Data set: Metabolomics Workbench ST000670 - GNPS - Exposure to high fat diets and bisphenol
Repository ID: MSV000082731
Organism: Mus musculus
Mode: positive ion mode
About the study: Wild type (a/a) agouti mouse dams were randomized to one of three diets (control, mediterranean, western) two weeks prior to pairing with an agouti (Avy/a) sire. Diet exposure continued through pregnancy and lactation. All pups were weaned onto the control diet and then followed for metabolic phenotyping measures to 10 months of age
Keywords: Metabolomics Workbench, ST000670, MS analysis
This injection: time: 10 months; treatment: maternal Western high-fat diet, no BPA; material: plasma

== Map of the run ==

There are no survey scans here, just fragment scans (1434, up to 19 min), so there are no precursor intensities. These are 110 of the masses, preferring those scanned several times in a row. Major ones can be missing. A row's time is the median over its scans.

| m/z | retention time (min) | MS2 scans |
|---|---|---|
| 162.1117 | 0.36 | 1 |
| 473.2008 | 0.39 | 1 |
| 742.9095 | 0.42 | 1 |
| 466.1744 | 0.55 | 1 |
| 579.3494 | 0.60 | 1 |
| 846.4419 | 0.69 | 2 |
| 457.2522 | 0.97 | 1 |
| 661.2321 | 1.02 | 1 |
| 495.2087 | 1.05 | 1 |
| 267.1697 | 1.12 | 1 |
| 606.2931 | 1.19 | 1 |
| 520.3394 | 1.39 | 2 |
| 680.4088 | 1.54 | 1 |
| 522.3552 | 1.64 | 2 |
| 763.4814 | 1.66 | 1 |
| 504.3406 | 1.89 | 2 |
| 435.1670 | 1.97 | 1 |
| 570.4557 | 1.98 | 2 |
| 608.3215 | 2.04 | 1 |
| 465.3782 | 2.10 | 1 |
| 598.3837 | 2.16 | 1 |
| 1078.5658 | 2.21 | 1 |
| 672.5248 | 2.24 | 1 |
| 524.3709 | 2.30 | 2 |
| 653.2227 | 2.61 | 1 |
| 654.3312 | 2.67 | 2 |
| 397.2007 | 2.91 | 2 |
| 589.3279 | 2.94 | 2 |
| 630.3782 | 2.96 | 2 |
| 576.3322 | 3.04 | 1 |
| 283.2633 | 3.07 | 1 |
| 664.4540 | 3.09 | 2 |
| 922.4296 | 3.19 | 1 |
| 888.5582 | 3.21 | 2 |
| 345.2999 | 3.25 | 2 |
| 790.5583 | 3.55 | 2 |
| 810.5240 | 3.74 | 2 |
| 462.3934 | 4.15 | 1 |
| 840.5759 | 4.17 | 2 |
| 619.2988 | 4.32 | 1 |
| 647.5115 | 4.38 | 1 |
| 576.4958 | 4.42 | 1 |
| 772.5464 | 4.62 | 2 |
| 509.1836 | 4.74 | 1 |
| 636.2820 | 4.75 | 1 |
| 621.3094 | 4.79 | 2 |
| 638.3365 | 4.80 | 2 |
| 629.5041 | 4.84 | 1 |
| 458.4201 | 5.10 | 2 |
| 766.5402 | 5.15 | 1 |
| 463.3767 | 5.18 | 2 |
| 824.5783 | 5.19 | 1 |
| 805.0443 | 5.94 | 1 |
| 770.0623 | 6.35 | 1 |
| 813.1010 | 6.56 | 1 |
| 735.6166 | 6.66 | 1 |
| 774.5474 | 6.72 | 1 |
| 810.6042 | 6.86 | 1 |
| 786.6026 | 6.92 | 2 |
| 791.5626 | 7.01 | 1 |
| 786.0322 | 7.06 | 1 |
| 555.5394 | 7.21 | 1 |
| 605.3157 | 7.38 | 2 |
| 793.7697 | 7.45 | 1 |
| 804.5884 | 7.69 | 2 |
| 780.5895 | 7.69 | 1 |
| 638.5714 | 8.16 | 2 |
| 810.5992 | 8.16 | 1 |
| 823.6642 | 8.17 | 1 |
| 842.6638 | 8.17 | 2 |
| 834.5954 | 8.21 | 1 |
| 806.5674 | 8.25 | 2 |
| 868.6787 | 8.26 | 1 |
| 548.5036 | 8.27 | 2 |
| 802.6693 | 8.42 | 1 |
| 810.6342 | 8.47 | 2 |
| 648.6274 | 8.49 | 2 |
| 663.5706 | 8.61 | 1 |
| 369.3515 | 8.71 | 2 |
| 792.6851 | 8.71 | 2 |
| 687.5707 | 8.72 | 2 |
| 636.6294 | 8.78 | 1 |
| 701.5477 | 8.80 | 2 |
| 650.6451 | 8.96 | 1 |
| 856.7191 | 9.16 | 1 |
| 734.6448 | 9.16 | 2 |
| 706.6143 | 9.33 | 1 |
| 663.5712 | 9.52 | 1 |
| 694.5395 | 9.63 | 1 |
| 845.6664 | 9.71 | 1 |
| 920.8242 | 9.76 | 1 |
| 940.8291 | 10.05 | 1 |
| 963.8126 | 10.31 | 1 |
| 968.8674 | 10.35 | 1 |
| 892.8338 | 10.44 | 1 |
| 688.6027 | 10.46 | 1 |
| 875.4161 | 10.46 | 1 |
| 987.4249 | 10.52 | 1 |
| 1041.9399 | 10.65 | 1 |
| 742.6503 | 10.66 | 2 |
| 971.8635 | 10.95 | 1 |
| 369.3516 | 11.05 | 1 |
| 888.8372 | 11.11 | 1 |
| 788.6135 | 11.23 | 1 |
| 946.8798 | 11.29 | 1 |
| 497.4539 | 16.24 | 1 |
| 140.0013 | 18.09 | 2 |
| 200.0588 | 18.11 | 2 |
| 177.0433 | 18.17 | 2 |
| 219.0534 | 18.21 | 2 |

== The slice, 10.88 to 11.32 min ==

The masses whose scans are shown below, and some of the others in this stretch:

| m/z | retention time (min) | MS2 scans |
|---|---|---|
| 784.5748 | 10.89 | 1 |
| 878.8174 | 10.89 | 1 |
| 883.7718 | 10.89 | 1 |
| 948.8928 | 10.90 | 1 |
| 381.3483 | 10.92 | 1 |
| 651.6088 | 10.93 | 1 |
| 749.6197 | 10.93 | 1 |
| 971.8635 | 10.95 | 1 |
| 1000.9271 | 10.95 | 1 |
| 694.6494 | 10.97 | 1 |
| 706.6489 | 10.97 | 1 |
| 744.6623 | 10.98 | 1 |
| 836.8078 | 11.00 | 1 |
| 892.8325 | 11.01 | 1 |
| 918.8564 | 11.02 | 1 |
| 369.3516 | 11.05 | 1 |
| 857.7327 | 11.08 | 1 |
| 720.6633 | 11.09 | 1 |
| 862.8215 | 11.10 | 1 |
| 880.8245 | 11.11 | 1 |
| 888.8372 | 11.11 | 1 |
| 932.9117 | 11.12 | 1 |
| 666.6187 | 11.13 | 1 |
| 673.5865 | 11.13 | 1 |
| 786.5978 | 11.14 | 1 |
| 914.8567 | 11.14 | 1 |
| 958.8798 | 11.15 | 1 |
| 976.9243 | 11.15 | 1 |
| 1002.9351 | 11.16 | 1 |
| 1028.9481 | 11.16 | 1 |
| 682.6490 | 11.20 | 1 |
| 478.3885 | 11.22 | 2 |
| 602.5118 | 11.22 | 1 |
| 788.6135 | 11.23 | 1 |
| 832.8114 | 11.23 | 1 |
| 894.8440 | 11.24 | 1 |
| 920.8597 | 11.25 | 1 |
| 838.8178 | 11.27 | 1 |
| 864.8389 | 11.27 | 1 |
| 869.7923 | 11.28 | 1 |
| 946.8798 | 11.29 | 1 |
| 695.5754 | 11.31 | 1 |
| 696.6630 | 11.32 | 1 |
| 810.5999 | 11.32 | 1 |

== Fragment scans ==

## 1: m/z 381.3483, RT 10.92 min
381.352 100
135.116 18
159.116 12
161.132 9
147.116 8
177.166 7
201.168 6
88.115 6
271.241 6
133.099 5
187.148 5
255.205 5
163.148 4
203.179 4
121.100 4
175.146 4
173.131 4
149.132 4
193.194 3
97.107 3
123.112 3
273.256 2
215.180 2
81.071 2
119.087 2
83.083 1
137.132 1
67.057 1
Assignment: By mass alone: 163.148 C12H19+, 161.132 C12H17+, 147.116 C11H15+.

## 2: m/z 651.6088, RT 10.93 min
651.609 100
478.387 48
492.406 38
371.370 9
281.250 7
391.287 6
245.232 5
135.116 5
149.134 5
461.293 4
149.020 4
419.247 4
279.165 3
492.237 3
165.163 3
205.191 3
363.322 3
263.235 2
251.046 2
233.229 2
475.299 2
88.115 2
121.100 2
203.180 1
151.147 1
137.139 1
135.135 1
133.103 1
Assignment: Ion formula probably C45H79O2+.

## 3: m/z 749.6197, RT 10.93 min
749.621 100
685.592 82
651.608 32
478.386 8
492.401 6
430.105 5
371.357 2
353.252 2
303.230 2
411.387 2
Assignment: Tentatively CCC=CCC=CCC=CCC=CCC=CCCCCCC(=O)OC1CCC2(C)C(=CCC3C2CCC2(C)C(C(C)CCC(CC)C(C)C)CCC32)C1 or a related isomer (C51H82O2, [M+Na]+). This ion alone may not settle the call. Estimated probability 0.54.

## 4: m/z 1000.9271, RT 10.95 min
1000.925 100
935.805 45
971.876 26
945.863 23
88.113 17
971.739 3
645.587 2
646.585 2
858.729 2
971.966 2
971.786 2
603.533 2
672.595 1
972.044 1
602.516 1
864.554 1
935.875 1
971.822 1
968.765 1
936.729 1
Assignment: Ion formula probably C64H122NO6+. A better scan would help confirm this.

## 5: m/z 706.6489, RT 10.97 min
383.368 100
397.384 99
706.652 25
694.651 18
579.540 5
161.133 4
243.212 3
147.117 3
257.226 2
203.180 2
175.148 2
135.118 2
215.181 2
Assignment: C48H84NO2+; most likely C48H80O2 as [M+NH4]+. No structure assigned. Estimated probability 0.99.
Ranked candidates for C48H80O2 [M+NH4]+:
CCCCCC=CCC=CCC=CCC=CCCCC(=O)OC1CCC2(C)C(CCC3C2CCC2(C)C(C(C)CCC(C)C(C)C)CCC32)C1 0.19
SE 29:1/19:3, CCC=CCC=CCC=CCCCCCCCCC(=O)OC1CCC2(C)C(=CCC3C2CCC2(C)C(C(C)CCC(CC)C(C)C)CCC32)C1 0.16
none of these 0.65
Peak assignments:
161.133: C12H17+
383.368: C28H47+
397.384: C29H49+
706.652: C48H84NO2+ precursor

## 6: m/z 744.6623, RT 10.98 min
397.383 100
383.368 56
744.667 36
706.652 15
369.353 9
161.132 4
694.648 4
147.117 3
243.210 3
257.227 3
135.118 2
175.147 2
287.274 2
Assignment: Comes out with scan 3, and the two masses fit one molecule, C51H82O2, as [M+Na]+ there and [M+NH4]+ here. Tentatively CCC=CCC=CCC=CCC=CCC=CCCCCCC(=O)OC1CCC2(C)C(=CCC3C2CCC2(C)C(C(C)CCC(CC)C(C)C)CCC32)C1 or a related isomer (C51H82O2, [M+NH4]+). Estimated probability 0.61.
Peak assignments:
369.353: C27H45+
383.368: C28H47+
397.383: C29H49+
706.652: C48H84NO2+
744.667: C51H86NO2+ precursor

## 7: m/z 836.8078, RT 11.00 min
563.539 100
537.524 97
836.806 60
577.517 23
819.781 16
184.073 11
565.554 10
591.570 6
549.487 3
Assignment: Ion formula probably C53H106NO5+.
Peak assignments:
537.524: C35H69O3+
563.539: C37H71O3+
565.554: C37H73O3+
591.570: C39H75O3+
819.781: C53H103O5+
836.806: C53H106NO5+ precursor

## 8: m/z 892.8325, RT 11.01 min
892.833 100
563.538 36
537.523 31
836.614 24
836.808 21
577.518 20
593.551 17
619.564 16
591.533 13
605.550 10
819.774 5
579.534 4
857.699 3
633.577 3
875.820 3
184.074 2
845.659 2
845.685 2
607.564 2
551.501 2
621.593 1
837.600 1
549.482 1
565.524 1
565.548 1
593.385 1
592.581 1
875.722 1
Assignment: Ion formula probably C56H110NO6+. Estimated probability 0.62.
Peak assignments:
537.523: C35H69O3+
551.501: C35H67O4+
563.538: C37H71O3+
577.518: C37H69O4+
579.534: C37H71O4+
591.533: C38H71O4+
593.551: C38H73O4+
605.550: C39H73O4+
607.564: C39H75O4+
619.564: C40H75O4+
836.808: C53H106NO5+
892.833: C56H110NO6+ precursor

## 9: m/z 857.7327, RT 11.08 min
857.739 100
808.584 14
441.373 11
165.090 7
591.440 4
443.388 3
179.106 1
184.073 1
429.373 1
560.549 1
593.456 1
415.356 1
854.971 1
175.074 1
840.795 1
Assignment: Ion formula probably C58H97O4+. Estimated probability 0.73.
Peak assignments:
165.090: C10H13O2+
179.106: C11H15O2+
415.356: C28H47O2+
429.373: C29H49O2+
441.373: C30H49O2+
443.388: C30H51O2+
591.440: C39H59O4+
593.456: C39H61O4+
857.739: C58H97O4+ precursor

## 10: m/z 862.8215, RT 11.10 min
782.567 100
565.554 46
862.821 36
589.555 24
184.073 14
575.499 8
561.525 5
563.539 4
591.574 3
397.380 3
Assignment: Composition C55H108NO5+; not identified further. A better scan would help confirm this.

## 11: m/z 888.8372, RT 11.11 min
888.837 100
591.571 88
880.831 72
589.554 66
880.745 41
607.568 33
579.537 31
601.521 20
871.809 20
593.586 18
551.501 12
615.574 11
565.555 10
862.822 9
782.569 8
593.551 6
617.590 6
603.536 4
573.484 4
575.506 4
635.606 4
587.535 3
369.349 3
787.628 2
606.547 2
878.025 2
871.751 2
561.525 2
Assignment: Ion formula probably C57H110NO5+.
Peak assignments:
551.501: C35H67O4+
565.555: C37H73O3+
575.506: C37H67O4+
579.537: C37H71O4+
589.554: C39H73O3+
591.571: C39H75O3+
593.551: C38H73O4+
593.586: C39H77O3+
603.536: C39H71O4+
607.568: C39H75O4+
615.574: C41H75O3+
617.590: C41H77O3+
862.822: C55H108NO5+
871.809: C57H107O5+
888.837: C57H110NO5+ precursor

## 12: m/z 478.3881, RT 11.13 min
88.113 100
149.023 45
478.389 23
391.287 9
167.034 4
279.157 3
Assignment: Ion formula probably C29H52NO4+. Estimated probability 0.83.
Peak assignments:
88.113: C5H14N+
149.023: C8H5O3+
391.287: C24H39O4+
478.389: C29H52NO4+ precursor

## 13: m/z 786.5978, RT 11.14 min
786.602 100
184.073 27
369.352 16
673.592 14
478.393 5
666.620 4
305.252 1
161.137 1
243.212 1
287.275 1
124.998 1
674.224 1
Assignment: Lipid: PC 36:2 (C44H84NO8P, [M+H]+).
Peak assignments:
369.352: C27H45+
673.592: C40H82O5P+
786.602: C44H85NO8P+ precursor

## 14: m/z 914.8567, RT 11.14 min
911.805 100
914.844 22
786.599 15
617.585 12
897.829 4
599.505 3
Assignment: Composition C59H112NO5+; not identified further. A better scan would help confirm this. Much of the strong signal is not assigned to this ion.

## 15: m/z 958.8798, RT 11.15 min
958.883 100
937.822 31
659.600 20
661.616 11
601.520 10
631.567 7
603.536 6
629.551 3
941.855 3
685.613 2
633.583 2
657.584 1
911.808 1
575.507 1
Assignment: [M+NH4]+ of TG 58:3, C61H112O6 (rule-based lipid annotation).
Peak assignments:
575.507: C37H67O4+
601.520: C39H69O4+
603.536: C39H71O4+
629.551: C41H73O4+
631.567: C41H75O4+
633.583: C41H77O4+
657.584: C43H77O4+
659.600: C43H79O4+
661.616: C43H81O4+
685.613: C45H81O4+
941.855: C61H113O6+
958.883: C61H116NO6+ precursor

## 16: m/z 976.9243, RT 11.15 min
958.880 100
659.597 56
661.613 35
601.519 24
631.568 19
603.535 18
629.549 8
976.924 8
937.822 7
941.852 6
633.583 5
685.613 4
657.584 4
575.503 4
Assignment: Ion formula probably C62H122NO6+. Much of the strong signal is not assigned to this ion.

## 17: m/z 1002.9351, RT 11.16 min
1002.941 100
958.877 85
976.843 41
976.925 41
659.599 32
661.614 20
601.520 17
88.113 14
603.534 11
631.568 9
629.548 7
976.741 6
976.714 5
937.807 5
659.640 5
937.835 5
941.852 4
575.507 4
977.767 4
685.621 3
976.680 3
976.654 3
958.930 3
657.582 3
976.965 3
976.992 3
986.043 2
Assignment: Ion formula probably C64H124NO6+. Estimated probability 0.58.
Peak assignments:
575.507: C37H67O4+
603.534: C39H71O4+
631.568: C41H75O4+
659.599: C43H79O4+
661.614: C43H81O4+
958.877: C61H116NO6+
976.925: C62H122NO6+
1002.941: C64H124NO6+ precursor

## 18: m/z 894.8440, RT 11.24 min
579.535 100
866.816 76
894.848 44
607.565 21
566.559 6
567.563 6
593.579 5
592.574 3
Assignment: Composition C56H112NO6+; not identified further. Estimated probability 1.00.
Peak assignments:
579.535: C37H71O4+
607.565: C39H75O4+
866.816: C54H108NO6+
894.848: C56H112NO6+ precursor

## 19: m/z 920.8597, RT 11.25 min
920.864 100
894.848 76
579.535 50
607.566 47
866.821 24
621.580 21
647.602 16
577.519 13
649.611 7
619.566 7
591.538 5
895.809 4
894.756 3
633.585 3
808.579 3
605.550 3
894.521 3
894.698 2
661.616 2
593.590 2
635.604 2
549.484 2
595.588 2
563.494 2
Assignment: Composition C58H114NO6+; not identified further. Estimated probability 0.99.
Peak assignments:
577.519: C37H69O4+
579.535: C37H71O4+
591.538: C38H71O4+
607.566: C39H75O4+
619.566: C40H75O4+
621.580: C40H77O4+
647.602: C42H79O4+
649.611: C42H81O4+
866.821: C54H108NO6+
894.848: C56H112NO6+
920.864: C58H114NO6+ precursor

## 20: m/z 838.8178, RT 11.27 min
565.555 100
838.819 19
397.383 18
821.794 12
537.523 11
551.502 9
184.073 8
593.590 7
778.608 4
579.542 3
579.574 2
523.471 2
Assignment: Ion formula probably C53H108NO5+.
Peak assignments:
397.383: C29H49+
537.523: C35H69O3+
565.555: C37H73O3+
593.590: C39H77O3+
821.794: C53H105O5+
838.819: C53H108NO5+ precursor

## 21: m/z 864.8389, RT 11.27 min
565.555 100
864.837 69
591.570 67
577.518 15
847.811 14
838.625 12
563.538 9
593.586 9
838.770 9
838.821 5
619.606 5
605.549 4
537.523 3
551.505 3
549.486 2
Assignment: Ion formula probably C55H110NO5+.
Peak assignments:
563.538: C37H71O3+
565.555: C37H73O3+
591.570: C39H75O3+
593.586: C39H77O3+
619.606: C41H79O3+
838.821: C53H108NO5+
847.811: C55H107O5+
864.837: C55H110NO5+ precursor

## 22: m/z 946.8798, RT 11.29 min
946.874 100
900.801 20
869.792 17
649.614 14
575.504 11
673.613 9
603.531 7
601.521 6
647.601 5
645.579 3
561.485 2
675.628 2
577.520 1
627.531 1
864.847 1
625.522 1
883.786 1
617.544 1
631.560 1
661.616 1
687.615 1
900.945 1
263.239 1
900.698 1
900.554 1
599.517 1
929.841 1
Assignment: Lipid: TG 57:2 (C60H112O6, [M+NH4]+).
Peak assignments:
561.485: C36H65O4+
575.504: C37H67O4+
577.520: C37H69O4+
645.579: C42H77O4+
647.601: C42H79O4+
649.614: C42H81O4+
673.613: C44H81O4+
675.628: C44H83O4+
869.792: C57H105O5+
946.874: C60H116NO6+ precursor

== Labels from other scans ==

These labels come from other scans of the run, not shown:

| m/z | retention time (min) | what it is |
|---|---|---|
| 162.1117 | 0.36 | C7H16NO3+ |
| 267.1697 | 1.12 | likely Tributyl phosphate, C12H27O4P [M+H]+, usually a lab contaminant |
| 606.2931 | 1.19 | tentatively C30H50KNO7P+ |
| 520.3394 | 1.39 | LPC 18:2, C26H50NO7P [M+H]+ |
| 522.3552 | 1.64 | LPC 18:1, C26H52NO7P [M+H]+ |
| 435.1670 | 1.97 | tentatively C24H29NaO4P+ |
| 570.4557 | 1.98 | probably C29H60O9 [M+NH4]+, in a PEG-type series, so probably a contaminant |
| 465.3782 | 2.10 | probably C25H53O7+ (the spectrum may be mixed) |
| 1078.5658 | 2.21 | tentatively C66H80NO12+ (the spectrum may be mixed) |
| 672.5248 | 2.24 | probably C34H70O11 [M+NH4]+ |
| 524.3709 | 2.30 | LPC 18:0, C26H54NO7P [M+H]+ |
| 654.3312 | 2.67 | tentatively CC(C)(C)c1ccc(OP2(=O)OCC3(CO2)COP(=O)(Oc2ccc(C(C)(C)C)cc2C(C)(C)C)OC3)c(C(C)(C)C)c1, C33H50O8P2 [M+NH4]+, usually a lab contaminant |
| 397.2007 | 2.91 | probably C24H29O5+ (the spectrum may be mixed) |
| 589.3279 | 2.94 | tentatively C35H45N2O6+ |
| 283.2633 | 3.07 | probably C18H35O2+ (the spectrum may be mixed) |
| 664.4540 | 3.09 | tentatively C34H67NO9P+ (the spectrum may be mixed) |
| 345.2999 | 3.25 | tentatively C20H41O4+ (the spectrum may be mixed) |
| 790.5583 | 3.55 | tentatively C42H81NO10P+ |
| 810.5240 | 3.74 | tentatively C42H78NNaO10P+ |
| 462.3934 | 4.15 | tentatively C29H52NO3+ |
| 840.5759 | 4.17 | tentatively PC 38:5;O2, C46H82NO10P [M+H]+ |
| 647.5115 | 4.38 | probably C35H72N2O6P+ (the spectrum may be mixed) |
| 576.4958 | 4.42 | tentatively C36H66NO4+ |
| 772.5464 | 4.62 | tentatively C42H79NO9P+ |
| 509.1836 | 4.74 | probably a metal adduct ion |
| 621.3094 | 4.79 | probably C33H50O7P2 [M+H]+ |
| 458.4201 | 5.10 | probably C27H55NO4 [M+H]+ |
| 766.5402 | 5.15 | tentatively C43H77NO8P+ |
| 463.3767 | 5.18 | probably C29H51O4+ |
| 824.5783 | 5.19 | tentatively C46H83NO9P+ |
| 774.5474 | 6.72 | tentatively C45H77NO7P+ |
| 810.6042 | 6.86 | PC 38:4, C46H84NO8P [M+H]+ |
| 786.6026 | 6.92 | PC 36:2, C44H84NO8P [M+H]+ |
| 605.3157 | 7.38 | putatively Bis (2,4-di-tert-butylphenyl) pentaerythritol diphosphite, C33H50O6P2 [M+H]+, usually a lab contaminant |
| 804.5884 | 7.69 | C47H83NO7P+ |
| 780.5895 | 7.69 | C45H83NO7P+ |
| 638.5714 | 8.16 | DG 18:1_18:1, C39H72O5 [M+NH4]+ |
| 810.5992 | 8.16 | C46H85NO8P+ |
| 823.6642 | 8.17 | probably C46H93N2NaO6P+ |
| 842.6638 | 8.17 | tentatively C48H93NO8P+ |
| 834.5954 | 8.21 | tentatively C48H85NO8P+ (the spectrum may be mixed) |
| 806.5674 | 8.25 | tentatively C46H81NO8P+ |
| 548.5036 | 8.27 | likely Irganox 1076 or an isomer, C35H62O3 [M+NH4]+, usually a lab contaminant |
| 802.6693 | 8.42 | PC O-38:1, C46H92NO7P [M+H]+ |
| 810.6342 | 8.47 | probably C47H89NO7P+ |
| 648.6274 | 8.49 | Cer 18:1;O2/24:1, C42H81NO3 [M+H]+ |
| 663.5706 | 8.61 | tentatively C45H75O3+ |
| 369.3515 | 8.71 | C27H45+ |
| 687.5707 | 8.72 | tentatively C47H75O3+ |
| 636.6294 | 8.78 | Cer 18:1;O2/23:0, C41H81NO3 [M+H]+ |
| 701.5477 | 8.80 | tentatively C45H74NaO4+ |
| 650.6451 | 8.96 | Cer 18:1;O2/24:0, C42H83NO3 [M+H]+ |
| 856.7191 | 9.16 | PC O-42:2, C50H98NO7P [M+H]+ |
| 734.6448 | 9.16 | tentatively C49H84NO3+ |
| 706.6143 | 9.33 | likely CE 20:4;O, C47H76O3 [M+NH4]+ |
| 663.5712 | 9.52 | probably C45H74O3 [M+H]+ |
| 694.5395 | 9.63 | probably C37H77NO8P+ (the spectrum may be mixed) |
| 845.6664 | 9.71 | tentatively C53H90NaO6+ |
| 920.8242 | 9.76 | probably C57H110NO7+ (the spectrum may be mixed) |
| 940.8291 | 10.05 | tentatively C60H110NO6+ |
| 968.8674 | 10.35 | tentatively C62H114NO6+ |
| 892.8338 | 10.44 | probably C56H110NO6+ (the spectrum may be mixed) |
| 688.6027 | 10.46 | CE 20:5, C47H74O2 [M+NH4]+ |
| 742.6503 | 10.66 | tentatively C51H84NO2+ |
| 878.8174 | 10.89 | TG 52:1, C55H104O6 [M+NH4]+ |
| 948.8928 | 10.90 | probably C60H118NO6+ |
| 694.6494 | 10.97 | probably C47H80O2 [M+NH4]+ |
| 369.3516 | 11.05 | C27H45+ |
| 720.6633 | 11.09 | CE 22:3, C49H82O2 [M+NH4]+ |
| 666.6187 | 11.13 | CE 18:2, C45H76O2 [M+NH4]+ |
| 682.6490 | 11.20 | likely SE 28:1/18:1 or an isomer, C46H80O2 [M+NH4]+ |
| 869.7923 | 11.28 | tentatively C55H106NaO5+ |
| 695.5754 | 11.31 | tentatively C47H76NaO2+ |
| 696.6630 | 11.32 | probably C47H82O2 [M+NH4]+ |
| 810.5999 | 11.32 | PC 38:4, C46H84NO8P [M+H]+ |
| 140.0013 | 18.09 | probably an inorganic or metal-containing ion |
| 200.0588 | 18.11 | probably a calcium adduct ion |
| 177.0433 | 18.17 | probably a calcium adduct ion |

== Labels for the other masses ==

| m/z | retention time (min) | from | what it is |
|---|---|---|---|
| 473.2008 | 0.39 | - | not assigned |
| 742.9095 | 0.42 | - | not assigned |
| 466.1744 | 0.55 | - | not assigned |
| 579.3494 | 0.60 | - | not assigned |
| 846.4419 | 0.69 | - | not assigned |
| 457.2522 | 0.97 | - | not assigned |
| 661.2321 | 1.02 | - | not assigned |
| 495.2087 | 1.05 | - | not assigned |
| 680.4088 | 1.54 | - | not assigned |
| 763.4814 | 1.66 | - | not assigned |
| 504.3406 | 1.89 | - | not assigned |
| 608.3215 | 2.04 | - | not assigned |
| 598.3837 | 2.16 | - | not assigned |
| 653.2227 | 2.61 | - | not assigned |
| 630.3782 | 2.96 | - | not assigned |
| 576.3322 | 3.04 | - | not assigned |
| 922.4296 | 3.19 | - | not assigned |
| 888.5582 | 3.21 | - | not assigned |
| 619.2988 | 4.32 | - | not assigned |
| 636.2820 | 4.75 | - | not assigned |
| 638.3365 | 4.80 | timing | probably [M+NH4]+ of the molecule that gives 621.3094 (C33H50O7P2) |
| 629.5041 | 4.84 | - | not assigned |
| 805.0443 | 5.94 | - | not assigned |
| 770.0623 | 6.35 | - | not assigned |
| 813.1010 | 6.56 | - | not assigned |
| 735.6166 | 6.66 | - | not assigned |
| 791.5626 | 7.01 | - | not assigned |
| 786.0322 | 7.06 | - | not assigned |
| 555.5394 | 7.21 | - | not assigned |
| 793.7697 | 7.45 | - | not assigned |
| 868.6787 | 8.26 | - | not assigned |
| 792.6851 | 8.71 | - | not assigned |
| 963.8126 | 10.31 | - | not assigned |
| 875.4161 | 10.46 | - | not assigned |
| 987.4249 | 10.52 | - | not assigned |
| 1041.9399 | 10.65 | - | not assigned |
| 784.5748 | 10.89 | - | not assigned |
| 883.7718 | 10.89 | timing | probably [M+Na]+ of the molecule that gives 878.8174 (TG 52:1) |
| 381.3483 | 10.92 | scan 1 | not assigned |
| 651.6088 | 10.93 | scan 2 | tentatively C45H79O2+ |
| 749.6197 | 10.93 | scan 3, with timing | probably [M+Na]+ of the molecule that gives 744.6623 (C51H82O2) |
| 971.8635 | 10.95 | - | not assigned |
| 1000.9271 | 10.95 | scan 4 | tentatively C64H122NO6+ |
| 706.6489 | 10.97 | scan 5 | probably C48H80O2 [M+NH4]+ |
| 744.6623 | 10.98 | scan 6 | tentatively CCC=CCC=CCC=CCC=CCC=CCCCCCC(=O)OC1CCC2(C)C(=CCC3C2CCC2(C)C(C(C)CCC(CC)C(C)C)CCC32)C1 or an isomer, C51H82O2 [M+NH4]+ |
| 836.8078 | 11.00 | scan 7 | tentatively C53H106NO5+ |
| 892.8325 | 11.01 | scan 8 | tentatively C56H110NO6+ |
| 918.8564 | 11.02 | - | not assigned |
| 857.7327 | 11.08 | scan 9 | tentatively C58H97O4+ |
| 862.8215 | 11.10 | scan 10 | probably C55H108NO5+ |
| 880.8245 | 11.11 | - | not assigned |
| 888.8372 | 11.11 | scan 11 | tentatively C57H110NO5+ |
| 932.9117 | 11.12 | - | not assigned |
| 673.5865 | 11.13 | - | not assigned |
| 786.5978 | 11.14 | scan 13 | PC 36:2, C44H84NO8P [M+H]+ |
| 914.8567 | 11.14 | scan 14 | probably C59H112NO5+ (the spectrum may be mixed) |
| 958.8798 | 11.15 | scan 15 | TG 58:3, C61H112O6 [M+NH4]+ |
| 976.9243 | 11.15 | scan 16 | tentatively C62H122NO6+ (the spectrum may be mixed) |
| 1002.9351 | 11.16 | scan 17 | tentatively C64H124NO6+ |
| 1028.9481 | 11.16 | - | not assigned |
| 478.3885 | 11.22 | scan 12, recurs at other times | tentatively C29H52NO4+ (perhaps background, or a peak's tail) |
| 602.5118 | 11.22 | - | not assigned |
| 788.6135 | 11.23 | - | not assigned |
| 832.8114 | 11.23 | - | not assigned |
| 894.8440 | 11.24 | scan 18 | C56H112NO6+ |
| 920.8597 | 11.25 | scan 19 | C58H114NO6+ |
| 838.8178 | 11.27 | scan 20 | tentatively C53H108NO5+ |
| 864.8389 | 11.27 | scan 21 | tentatively C55H110NO5+ |
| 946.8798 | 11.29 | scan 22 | TG 57:2, C60H112O6 [M+NH4]+ |
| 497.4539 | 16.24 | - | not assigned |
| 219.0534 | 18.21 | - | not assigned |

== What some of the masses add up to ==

- At 4.79 min, 2 masses probably come from one molecule, C33H50O7P2: 621.3094 [M+H]+ and 638.3365 [M+NH4]+.
- At 10.89 min, 2 masses probably come from one molecule, TG 52:1 (C55H104O6): 878.8174 [M+NH4]+ and 883.7718 [M+Na]+.
- At 10.98 min, 2 masses probably come from one molecule, tentatively CCC=CCC=CCC=CCC=CCC=CCCCCCC(=O)OC1CCC2(C)C(=CCC3C2CCC2(C)C(C(C)CCC(CC)C(C)C)CCC32)C1 or an isomer (C51H82O2): 744.6623 [M+NH4]+ and 749.6197 [M+Na]+.